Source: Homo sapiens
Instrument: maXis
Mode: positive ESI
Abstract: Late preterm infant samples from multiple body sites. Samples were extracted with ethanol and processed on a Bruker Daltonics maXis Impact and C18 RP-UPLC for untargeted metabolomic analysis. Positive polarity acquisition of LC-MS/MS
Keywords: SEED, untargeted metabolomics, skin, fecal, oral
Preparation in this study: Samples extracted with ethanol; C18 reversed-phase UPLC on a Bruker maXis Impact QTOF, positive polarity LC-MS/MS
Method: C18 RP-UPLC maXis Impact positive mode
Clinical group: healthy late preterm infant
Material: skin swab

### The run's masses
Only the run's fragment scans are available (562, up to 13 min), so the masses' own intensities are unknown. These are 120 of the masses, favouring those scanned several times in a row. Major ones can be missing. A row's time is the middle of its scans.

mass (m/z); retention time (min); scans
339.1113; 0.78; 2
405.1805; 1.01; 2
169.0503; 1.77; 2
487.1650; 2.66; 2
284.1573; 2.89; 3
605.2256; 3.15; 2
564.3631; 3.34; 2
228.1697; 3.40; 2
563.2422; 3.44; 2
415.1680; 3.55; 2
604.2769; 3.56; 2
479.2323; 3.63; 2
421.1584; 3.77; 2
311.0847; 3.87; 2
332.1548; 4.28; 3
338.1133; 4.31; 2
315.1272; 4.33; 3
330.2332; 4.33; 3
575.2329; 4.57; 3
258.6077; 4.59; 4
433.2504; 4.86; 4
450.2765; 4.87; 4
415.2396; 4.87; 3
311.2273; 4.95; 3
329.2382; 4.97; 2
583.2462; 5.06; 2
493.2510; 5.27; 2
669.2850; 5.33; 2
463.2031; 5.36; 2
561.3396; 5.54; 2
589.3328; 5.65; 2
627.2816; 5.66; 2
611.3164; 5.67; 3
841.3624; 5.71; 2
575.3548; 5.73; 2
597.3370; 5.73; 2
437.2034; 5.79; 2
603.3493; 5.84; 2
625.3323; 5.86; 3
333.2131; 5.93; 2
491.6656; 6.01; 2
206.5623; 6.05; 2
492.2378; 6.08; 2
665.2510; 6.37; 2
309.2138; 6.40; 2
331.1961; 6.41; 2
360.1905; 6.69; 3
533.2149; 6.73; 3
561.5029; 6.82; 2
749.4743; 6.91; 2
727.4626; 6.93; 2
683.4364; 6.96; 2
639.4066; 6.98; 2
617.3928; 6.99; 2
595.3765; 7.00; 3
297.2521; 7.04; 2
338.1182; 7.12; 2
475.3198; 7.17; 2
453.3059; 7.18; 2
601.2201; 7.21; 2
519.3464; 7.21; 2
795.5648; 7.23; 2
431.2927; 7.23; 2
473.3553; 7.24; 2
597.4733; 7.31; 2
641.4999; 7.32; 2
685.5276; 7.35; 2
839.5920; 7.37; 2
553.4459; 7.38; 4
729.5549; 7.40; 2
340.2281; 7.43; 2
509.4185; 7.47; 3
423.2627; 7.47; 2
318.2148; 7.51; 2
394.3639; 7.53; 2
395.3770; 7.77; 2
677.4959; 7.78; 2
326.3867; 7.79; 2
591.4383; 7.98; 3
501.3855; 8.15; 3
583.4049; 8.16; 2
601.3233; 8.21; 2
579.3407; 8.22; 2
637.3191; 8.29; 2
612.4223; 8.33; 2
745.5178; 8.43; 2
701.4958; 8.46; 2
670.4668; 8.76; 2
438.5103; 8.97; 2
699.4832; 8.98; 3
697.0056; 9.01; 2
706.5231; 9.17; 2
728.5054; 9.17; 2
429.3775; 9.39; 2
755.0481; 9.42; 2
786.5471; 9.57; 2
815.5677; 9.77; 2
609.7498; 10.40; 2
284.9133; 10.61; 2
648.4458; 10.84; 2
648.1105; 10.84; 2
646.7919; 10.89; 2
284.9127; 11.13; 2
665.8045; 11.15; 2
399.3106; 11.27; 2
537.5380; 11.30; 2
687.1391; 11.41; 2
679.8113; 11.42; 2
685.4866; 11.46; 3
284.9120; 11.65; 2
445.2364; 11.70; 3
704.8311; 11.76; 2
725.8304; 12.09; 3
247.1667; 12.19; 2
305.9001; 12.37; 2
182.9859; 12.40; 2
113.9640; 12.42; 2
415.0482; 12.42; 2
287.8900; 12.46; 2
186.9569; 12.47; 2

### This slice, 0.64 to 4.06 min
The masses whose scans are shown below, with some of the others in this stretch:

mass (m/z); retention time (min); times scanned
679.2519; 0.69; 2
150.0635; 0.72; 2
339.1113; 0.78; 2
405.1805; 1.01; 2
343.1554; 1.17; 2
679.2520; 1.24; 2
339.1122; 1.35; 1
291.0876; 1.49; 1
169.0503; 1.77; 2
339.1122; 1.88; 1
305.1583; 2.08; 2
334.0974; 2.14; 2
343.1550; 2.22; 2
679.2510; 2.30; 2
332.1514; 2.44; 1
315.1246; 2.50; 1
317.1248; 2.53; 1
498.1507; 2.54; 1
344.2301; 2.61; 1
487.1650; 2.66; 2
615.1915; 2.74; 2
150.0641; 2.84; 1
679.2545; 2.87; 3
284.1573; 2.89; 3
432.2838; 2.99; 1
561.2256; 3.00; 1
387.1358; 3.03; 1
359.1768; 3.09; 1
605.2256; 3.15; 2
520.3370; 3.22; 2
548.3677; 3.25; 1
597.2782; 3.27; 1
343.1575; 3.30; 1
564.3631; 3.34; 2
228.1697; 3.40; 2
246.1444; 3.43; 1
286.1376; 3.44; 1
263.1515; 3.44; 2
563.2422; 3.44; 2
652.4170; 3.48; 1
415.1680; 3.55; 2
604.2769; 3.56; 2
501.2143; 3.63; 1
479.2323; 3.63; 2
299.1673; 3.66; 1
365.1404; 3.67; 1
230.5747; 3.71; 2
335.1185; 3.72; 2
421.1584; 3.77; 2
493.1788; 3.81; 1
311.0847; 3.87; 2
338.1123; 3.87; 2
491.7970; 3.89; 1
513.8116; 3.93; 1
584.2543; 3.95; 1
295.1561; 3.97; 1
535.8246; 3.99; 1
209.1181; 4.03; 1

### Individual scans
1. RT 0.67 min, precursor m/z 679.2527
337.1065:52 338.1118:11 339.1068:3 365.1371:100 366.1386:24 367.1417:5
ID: Candidate ion formulas, none certain: C40H39O10+, score 0.16. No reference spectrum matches.

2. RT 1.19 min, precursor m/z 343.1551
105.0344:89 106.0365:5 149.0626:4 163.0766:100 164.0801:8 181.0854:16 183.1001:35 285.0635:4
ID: [M+H]+ of C20H22O5; a weak lead is Di(propylene glycol) dibenzoate, CC(COCC(C)OC(=O)c1ccccc1)OC(=O)c1ccccc1 or something close to it.
Fragment ions: 105.0344 = C7H5O+ | 163.0766 = C10H11O2+ | 181.0854 = C10H13O3+ | 183.1001 = C10H15O3+
Candidates for C20H22O5 [M+H]+, with the chance of each: Di(propylene glycol) dibenzoate, CC(COCC(C)OC(=O)c1ccccc1)OC(=O)c1ccccc1: 0.31 | 2-(2-benzoyloxypropoxy)propyl benzoate, CC(COC(=O)c1ccccc1)OCC(C)OC(=O)c1ccccc1: 0.20 | 3-(3-benzoyloxypropoxy)propyl benzoate, O=C(OCCCOCCCOC(=O)c1ccccc1)c1ccccc1: 0.10 | 3-(2-benzoyloxypropoxy)propyl benzoate, CC(COCCCOC(=O)c1ccccc1)OC(=O)c1ccccc1: 0.04 | something else: 0.35

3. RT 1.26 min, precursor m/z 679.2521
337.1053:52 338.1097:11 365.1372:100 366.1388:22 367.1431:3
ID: Candidate ion formulas, none certain: C40H39O10+, score 0.15. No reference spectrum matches.

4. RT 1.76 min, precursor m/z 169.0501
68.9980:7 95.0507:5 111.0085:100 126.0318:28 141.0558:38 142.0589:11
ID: Tentatively 2,6-Dimethoxyquinone, COC1=CC(=O)C=C(OC)C1=O (C8H8O4, [M+H]+). Likely class: Organooxygen compounds.
Fragment ions: 68.9980 = C3HO2+ | 95.0507 = C6H7O+ (C2H2O3 lost) | 111.0085 = C5H3O3+ (C3H6O lost) | 141.0558 = C7H9O3+ (CO lost)
Candidates for C8H8O4 [M+H]+, with the chance of each: 2,6-Dimethoxyquinone, COC1=CC(=O)C=C(OC)C1=O: 0.60 | 2,5-Dimethoxy-1,4-benzoquinone, COC1=CC(=O)C(OC)=CC1=O: 0.14 | 4,5-dimethoxycyclohexa-3,5-diene-1,2-dione, COC1=CC(=O)C(=O)C=C1OC: 0.05 | 3,5-dimethoxycyclohexa-3,5-diene-1,2-dione, COC1=CC(=O)C(=O)C(OC)=C1: 0.04 | something else: 0.17

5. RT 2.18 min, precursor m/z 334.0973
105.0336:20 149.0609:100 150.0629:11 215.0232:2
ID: No confident formula. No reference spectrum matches.

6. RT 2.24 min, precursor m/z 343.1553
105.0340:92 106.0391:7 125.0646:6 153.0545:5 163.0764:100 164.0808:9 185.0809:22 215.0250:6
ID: Tentatively Di(propylene glycol) dibenzoate, CC(COCC(C)OC(=O)c1ccccc1)OC(=O)c1ccccc1 (C20H22O5, [M+H]+). Likely class: Benzene and substituted derivatives.
Fragment ions: 105.0340 = C7H5O+ | 153.0545 = C8H9O3+ | 163.0764 = C10H11O2+ | 185.0809 = C9H13O4+
Candidates for C20H22O5 [M+H]+, with the chance of each: Di(propylene glycol) dibenzoate, CC(COCC(C)OC(=O)c1ccccc1)OC(=O)c1ccccc1: 0.60 | 2-(2-benzoyloxypropoxy)propyl benzoate, CC(COC(=O)c1ccccc1)OCC(C)OC(=O)c1ccccc1: 0.11 | 3-(3-benzoyloxypropoxy)propyl benzoate, O=C(OCCCOCCCOC(=O)c1ccccc1)c1ccccc1: 0.10 | 2-(1-benzoyloxypropan-2-yloxy)propyl benzoate, CC(COC(=O)c1ccccc1)OC(C)COC(=O)c1ccccc1: 0.09 | something else: 0.10

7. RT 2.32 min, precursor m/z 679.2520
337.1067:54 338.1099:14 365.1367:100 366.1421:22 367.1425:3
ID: Candidate ion formulas, none certain: C40H39O10+, score 0.15. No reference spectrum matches.

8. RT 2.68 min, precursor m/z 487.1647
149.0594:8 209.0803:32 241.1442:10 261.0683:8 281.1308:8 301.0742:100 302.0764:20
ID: Candidate ion formulas, none certain: C25H27O10+, score 0.13. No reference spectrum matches.

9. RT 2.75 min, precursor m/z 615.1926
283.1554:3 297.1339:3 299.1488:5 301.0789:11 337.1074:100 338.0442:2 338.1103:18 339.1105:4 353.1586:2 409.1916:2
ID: Candidate ion formulas, none certain: C27H35O16+, score 0.51. Top candidate: [M+H]+ of C27H34O16. Assuming C27H35O16+: peaks explained: 337.1074 C20H17O5+, 301.0789 C9H17O11+, 299.1488 C15H23O6+. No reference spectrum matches.

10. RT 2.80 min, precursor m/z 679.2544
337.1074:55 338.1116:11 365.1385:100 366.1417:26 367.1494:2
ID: Candidate ion formulas, none certain: C40H39O10+, score 0.15. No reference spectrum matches.

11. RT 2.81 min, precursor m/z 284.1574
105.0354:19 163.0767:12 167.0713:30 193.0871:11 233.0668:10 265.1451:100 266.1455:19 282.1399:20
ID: Candidate ion formulas, none certain: C13H22N3O4+, score 0.47. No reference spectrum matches.

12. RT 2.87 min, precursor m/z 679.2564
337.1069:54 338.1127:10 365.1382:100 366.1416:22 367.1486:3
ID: Candidate ion formulas, none certain: C33H43O15+, score 0.28; C31H44NaO15+, score 0.10. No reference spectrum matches.

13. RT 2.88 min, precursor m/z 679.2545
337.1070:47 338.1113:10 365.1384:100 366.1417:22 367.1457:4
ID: Candidate ion formulas, none certain: C40H39O10+, score 0.16. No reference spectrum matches.

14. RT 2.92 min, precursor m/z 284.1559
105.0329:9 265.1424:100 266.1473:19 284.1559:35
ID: Ion formula probably C13H24NaO5+. What was isolated is the M+1 isotope of that ion.

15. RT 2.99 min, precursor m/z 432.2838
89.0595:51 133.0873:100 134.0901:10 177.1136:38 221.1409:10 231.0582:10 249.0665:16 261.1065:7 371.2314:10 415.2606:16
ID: Likely Nonaethylene glycol, OCCOCCOCCOCCOCCOCCOCCOCCOCCO (C18H38O10, [M+NH4]+). Likely class: Organooxygen compounds.
Fragment ions: 89.0595 = C4H9O2+ (piece *CCOCCO) | 133.0873 = C6H13O3+ (piece *CCOCCOCCO) | 177.1136 = C8H17O4+ (piece *CCOCCOCCOCCO) | 371.2314 = C16H35O9+ (piece *OCCOCCOCCOCCOCCOCCOCCOCCO)
Candidates for C18H38O10 [M+NH4]+, with the chance of each: Nonaethylene glycol, OCCOCCOCCOCCOCCOCCOCCOCCOCCO: 0.85 | something else: 0.15

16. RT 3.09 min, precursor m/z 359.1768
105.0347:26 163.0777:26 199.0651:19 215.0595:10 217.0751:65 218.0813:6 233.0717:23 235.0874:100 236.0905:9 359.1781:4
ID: Candidate ion formulas, none certain: C20H24FN2O3+, score 0.18. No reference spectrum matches.

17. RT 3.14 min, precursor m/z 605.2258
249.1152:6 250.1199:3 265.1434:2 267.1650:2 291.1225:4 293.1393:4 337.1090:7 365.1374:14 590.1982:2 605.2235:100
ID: Ion C28H38NaO13+, likely [M+Na]+ of C28H38O13; structure open. This scan alone may not settle the call.
Fragment ions: 249.1152 = C14H17O4+ | 365.1374 = C20H22NaO5+ | 605.2235 = C28H38NaO13+ precursor

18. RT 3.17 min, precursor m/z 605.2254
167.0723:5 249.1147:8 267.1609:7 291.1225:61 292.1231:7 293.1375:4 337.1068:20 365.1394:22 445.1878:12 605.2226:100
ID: Likely Lyoniresinol 9'-glucoside, COc1cc(C2c3c(cc(OC)c(O)c3OC)CC(CO)C2COC2OC(CO)C(O)C(O)C2O)cc(OC)c1O or a close isomer (C28H38O13, [M+Na]+). Likely class: Lignan glycosides.
Fragment ions: 167.0723 = C9H11O3+ | 249.1147 = C14H17O4+ | 267.1609 = C15H23O4+ | 337.1068 = C18H18NaO5+ | 605.2226 = C28H38NaO13+ precursor

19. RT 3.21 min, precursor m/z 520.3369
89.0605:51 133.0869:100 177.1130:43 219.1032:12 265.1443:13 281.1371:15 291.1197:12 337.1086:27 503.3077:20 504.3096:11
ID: Likely undecaethylene glycol, OCCOCCOCCOCCOCCOCCOCCOCCOCCOCCOCCO (C22H46O12, [M+NH4]+). Likely class: Organooxygen compounds. This scan alone may not settle the call.
Fragment ions: 89.0605 = C4H9O2+ (piece *CCOCCO) | 133.0869 = C6H13O3+ (piece *CCOCCOCCO) | 177.1130 = C8H17O4+ (piece *CCOCCOCCOCCO) | 219.1032 = C13H15O3+ | 265.1443 = C15H21O4+ | 281.1371 = C15H21O5+ | 503.3077 = C22H47O12+ (NH3 lost)
Candidates for C22H46O12 [M+NH4]+, with the chance of each: undecaethylene glycol, OCCOCCOCCOCCOCCOCCOCCOCCOCCOCCOCCO: 0.74 | something else: 0.26

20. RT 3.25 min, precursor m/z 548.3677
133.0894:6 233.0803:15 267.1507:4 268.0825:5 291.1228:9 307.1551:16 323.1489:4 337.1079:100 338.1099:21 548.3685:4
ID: Ion formula probably C24H54NO12+. This scan alone may not settle the call. Some main peaks are unassigned, so the spectrum may be mixed.

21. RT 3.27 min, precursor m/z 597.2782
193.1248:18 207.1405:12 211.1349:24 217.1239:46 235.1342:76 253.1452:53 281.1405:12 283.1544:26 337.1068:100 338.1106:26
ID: Ion C26H45O15+, likely [M+H]+ of C26H44O15; structure open. This scan alone may not settle the call.
Fragment ions: 193.1248 = C12H17O2+ | 207.1405 = C13H19O2+ | 211.1349 = C12H19O3+ | 217.1239 = C14H17O2+ | 235.1342 = C14H19O3+ | 253.1452 = C14H21O4+ | 281.1405 = C15H21O5+ | 283.1544 = C15H23O5+

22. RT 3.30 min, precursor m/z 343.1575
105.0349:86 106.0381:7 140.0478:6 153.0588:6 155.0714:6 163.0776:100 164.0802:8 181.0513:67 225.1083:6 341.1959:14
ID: Composition C20H23O5+; not identified further. Likely class: Benzene and substituted derivatives. This scan alone may not settle the call.
Fragment ions: 105.0349 = C7H5O+ | 155.0714 = C8H11O3+ | 181.0513 = C9H9O4+

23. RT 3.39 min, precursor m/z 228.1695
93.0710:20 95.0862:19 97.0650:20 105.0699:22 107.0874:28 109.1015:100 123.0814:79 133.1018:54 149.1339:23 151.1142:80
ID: Ion C13H23O3+, likely [M+H]+ of C13H22O3; structure open. What was isolated is the M+1 isotope of that ion.

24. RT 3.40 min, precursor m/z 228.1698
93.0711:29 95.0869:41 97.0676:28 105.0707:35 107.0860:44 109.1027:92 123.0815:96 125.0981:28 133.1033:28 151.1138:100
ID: Ion C13H23O3+, likely [M+H]+ of C13H22O3; structure open. What was isolated is the M+1 isotope of that ion.

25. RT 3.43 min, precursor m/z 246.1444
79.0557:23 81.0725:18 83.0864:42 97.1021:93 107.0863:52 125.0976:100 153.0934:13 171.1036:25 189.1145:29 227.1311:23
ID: Small ions: 107.0863 C8H11+, 83.0864 C6H11+, 79.0557 C6H7+. Candidate ion formulas, none certain: C10H20N3O4+, score 0.15. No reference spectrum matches.

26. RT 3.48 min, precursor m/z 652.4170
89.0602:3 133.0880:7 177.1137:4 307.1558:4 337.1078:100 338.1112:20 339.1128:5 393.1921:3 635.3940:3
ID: Ion formula probably C28H62NO15+.

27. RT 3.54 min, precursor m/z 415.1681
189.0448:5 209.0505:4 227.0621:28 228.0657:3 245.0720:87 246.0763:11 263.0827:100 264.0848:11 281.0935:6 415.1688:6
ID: Ion formula probably C30H23O2+. Possibly formed in the source. Some main peaks are unassigned, so the spectrum may be mixed.

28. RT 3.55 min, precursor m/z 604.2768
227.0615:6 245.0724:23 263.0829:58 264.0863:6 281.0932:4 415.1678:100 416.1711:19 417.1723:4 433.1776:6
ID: Ion C30H39N5NaO7+, likely [M+Na]+ of C30H39N5O7; structure open. Another ion of the same compound would help confirm this.

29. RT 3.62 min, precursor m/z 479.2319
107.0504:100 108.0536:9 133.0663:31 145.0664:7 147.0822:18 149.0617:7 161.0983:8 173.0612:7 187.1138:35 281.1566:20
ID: [M+H]+ of C25H34O9; a weak lead is OCC1OC(OC(CCc2ccc(O)cc2)CC(O)CCc2ccc(O)cc2)C(O)C(O)C1O or something close to it. Likely class: Diarylheptanoids.
Fragment ions: 107.0504 = C7H7O+ | 133.0663 = C9H9O+ | 145.0664 = C10H9O+ | 147.0822 = C10H11O+ | 149.0617 = C9H9O2+ | 173.0612 = C11H9O2+ | 187.1138 = C13H15O+
Candidates for C25H34O9 [M+H]+, with the chance of each: OCC1OC(OC(CCc2ccc(O)cc2)CC(O)CCc2ccc(O)cc2)C(O)C(O)C1O: 0.32 | OCC1OC(OC(CCc2ccc(O)cc2)C(O)CCCc2ccc(O)cc2)C(O)C(O)C1O: 0.04 | something else: 0.64

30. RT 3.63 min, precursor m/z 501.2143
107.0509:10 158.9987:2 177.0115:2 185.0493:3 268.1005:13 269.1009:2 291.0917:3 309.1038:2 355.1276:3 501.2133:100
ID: Elutes with scan 29, and together they fit one molecule, C25H34O9, as [M+H]+ there and [M+Na]+ here. That would make the ion C25H34NaO9+.

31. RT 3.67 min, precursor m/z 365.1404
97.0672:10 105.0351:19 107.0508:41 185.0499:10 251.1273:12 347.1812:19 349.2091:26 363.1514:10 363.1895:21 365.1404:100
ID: Ion formula probably C20H22NaO5+. This scan alone may not settle the call.

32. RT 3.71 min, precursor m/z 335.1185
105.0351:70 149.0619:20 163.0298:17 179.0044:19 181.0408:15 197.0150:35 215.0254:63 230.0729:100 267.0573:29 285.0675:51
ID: Losses from the precursor: C5H8 to 267.0573. Candidate ion formulas, none certain: C15H19N4O3S+, score 0.38. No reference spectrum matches.

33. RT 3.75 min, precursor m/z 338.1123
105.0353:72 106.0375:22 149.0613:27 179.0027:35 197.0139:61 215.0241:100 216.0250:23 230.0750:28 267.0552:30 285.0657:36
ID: Ion formula probably C18H18NaO5+. What was isolated is the M+1 isotope of that ion.

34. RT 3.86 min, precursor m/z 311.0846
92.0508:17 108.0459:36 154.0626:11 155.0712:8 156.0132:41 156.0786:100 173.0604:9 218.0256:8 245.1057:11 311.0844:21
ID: [M+H]+ of C12H14N4O4S; a weak lead is Sulfadimethoxine, COc1cc(NS(=O)(=O)c2ccc(N)cc2)nc(OC)n1 or something close to it. This scan alone may not settle the call.
Fragment ions: 92.0508 = C6H6N+ | 108.0459 = C6H6NO+ | 155.0712 = C8H11O3+ | 156.0132 = C6H6NO2S+ | 245.1057 = C12H13N4O2+ (H2O2S lost) | 311.0844 = C12H15N4O4S+ precursor
Candidates for C12H14N4O4S [M+H]+, with the chance of each: Sulfadimethoxine, COc1cc(NS(=O)(=O)c2ccc(N)cc2)nc(OC)n1: 0.24 | Sulfadoxine, COc1ncnc(NS(=O)(=O)c2ccc(N)cc2)c1OC: 0.07 | sulphamoprine, COc1cc(OC)nc(NS(=O)(=O)c2ccc(N)cc2)n1: 0.03 | something else: 0.66

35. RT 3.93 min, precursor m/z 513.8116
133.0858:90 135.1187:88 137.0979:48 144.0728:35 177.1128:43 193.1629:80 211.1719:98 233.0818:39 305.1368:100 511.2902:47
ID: Small ions: 137.0979 C9H13O+, 135.1187 C10H15+. No confident formula. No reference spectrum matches.

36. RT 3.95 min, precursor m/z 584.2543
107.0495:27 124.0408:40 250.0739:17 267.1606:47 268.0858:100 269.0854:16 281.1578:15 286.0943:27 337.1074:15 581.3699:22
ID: Ion C31H38NO10+, likely [M+H]+ of C31H37NO10; structure open. This scan alone may not settle the call.
Fragment ions: 107.0495 = C7H7O+ | 124.0408 = C6H6NO2+ | 250.0739 = C12H12NO5+ | 267.1606 = C15H23O4+ | 269.0854 = C9H17O9+ | 281.1578 = C12H25O7+ | 286.0943 = C12H16NO7+ | 337.1074 = C20H17O5+
Candidates for C31H37NO10 [M+H]+, with the chance of each: O=C(OCC1OC(OC(CCc2ccc(O)cc2)CC(O)CCc2ccc(O)cc2)C(O)C(O)C1O)c1cccnc1 (in silico): 0.16 | something else: 0.84

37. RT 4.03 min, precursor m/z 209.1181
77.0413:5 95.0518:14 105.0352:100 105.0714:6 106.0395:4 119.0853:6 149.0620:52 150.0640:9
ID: Ion C12H17O3+, likely [M+H]+ of C12H16O3; structure open. This scan alone may not settle the call.
Fragment ions: 105.0352 = C7H5O+ | 105.0714 = C8H9+ | 119.0853 = C9H11+ (C3H6O3 lost)

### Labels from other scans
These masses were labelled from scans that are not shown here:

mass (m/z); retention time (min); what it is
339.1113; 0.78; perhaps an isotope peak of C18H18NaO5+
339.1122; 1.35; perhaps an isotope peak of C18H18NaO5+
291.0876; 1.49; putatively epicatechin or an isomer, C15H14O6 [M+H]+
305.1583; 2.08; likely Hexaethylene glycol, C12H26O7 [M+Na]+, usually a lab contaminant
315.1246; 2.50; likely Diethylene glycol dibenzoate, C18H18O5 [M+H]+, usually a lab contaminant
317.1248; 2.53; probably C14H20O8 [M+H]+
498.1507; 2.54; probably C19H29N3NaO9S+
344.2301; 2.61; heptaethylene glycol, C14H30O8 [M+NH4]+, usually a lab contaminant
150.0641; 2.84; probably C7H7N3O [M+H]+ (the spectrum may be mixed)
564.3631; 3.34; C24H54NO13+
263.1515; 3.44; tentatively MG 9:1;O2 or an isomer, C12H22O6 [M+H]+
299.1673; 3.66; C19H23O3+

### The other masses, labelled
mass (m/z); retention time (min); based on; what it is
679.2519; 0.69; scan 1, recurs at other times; unlabelled (perhaps background, or a peak's tail)
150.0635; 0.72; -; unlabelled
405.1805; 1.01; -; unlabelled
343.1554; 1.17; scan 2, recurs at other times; tentatively Di(propylene glycol) dibenzoate or an isomer, C20H22O5 [M+H]+, usually a lab contaminant (perhaps background, or a peak's tail)
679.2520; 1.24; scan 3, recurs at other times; unlabelled (perhaps background, or a peak's tail)
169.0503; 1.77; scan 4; tentatively 2,6-Dimethoxyquinone, C8H8O4 [M+H]+
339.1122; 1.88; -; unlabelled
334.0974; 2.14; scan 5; unlabelled
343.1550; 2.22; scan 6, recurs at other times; tentatively Di(propylene glycol) dibenzoate, C20H22O5 [M+H]+, usually a lab contaminant (perhaps background, or a peak's tail)
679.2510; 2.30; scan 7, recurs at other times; unlabelled (perhaps background, or a peak's tail)
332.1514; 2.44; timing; probably [M+NH4]+ of the molecule that gives 315.1246 (likely Diethylene glycol dibenzoate), usually a lab contaminant
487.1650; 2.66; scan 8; unlabelled
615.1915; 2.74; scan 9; unlabelled
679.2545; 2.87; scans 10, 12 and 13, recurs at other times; unlabelled (perhaps background, or a peak's tail)
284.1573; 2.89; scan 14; perhaps an isotope peak of C13H24NaO5+
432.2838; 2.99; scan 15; likely Nonaethylene glycol, C18H38O10 [M+NH4]+, usually a lab contaminant
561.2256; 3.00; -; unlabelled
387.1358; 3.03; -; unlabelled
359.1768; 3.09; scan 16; unlabelled
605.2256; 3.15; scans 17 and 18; likely Lyoniresinol 9'-glucoside or an isomer, C28H38O13 [M+Na]+
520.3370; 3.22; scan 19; likely undecaethylene glycol, C22H46O12 [M+NH4]+, usually a lab contaminant
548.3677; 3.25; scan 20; tentatively C24H54NO12+ (the spectrum may be mixed)
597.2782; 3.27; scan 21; probably C26H44O15 [M+H]+
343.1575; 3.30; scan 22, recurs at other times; probably C20H23O5+ (perhaps background, or a peak's tail)
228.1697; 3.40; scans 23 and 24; perhaps an isotope peak of C13H23O3+
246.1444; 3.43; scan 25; unlabelled
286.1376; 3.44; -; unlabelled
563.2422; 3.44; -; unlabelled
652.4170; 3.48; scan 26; tentatively C28H62NO15+
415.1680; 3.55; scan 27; tentatively C30H23O2+ (the spectrum may be mixed)
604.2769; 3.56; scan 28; probably C30H39N5O7 [M+Na]+
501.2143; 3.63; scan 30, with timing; probably [M+Na]+ of the molecule that gives 479.2323 (C25H34O9)
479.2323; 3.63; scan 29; tentatively OCC1OC(OC(CCc2ccc(O)cc2)CC(O)CCc2ccc(O)cc2)C(O)C(O)C1O or an isomer, C25H34O9 [M+H]+
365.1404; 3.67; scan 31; tentatively C20H22NaO5+
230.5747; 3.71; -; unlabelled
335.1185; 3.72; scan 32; unlabelled
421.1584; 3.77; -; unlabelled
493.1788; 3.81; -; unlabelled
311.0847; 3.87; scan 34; tentatively Sulfadimethoxine or an isomer, C12H14N4O4S [M+H]+, often an added standard
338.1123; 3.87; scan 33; perhaps an isotope peak of C18H18NaO5+
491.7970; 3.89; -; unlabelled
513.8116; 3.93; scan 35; unlabelled
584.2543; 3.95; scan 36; probably C31H37NO10 [M+H]+
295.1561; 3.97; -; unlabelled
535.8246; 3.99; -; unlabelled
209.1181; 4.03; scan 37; probably C12H16O3 [M+H]+

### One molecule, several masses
- At 2.50 min, 2 masses probably come from one molecule, likely Diethylene glycol dibenzoate (C18H18O5), usually a lab contaminant: 315.1246 [M+H]+ and 332.1514 [M+NH4]+.
- At 3.63 min, 2 masses probably come from one molecule, tentatively OCC1OC(OC(CCc2ccc(O)cc2)CC(O)CCc2ccc(O)cc2)C(O)C(O)C1O or an isomer (C25H34O9): 479.2323 [M+H]+ and 501.2143 [M+Na]+.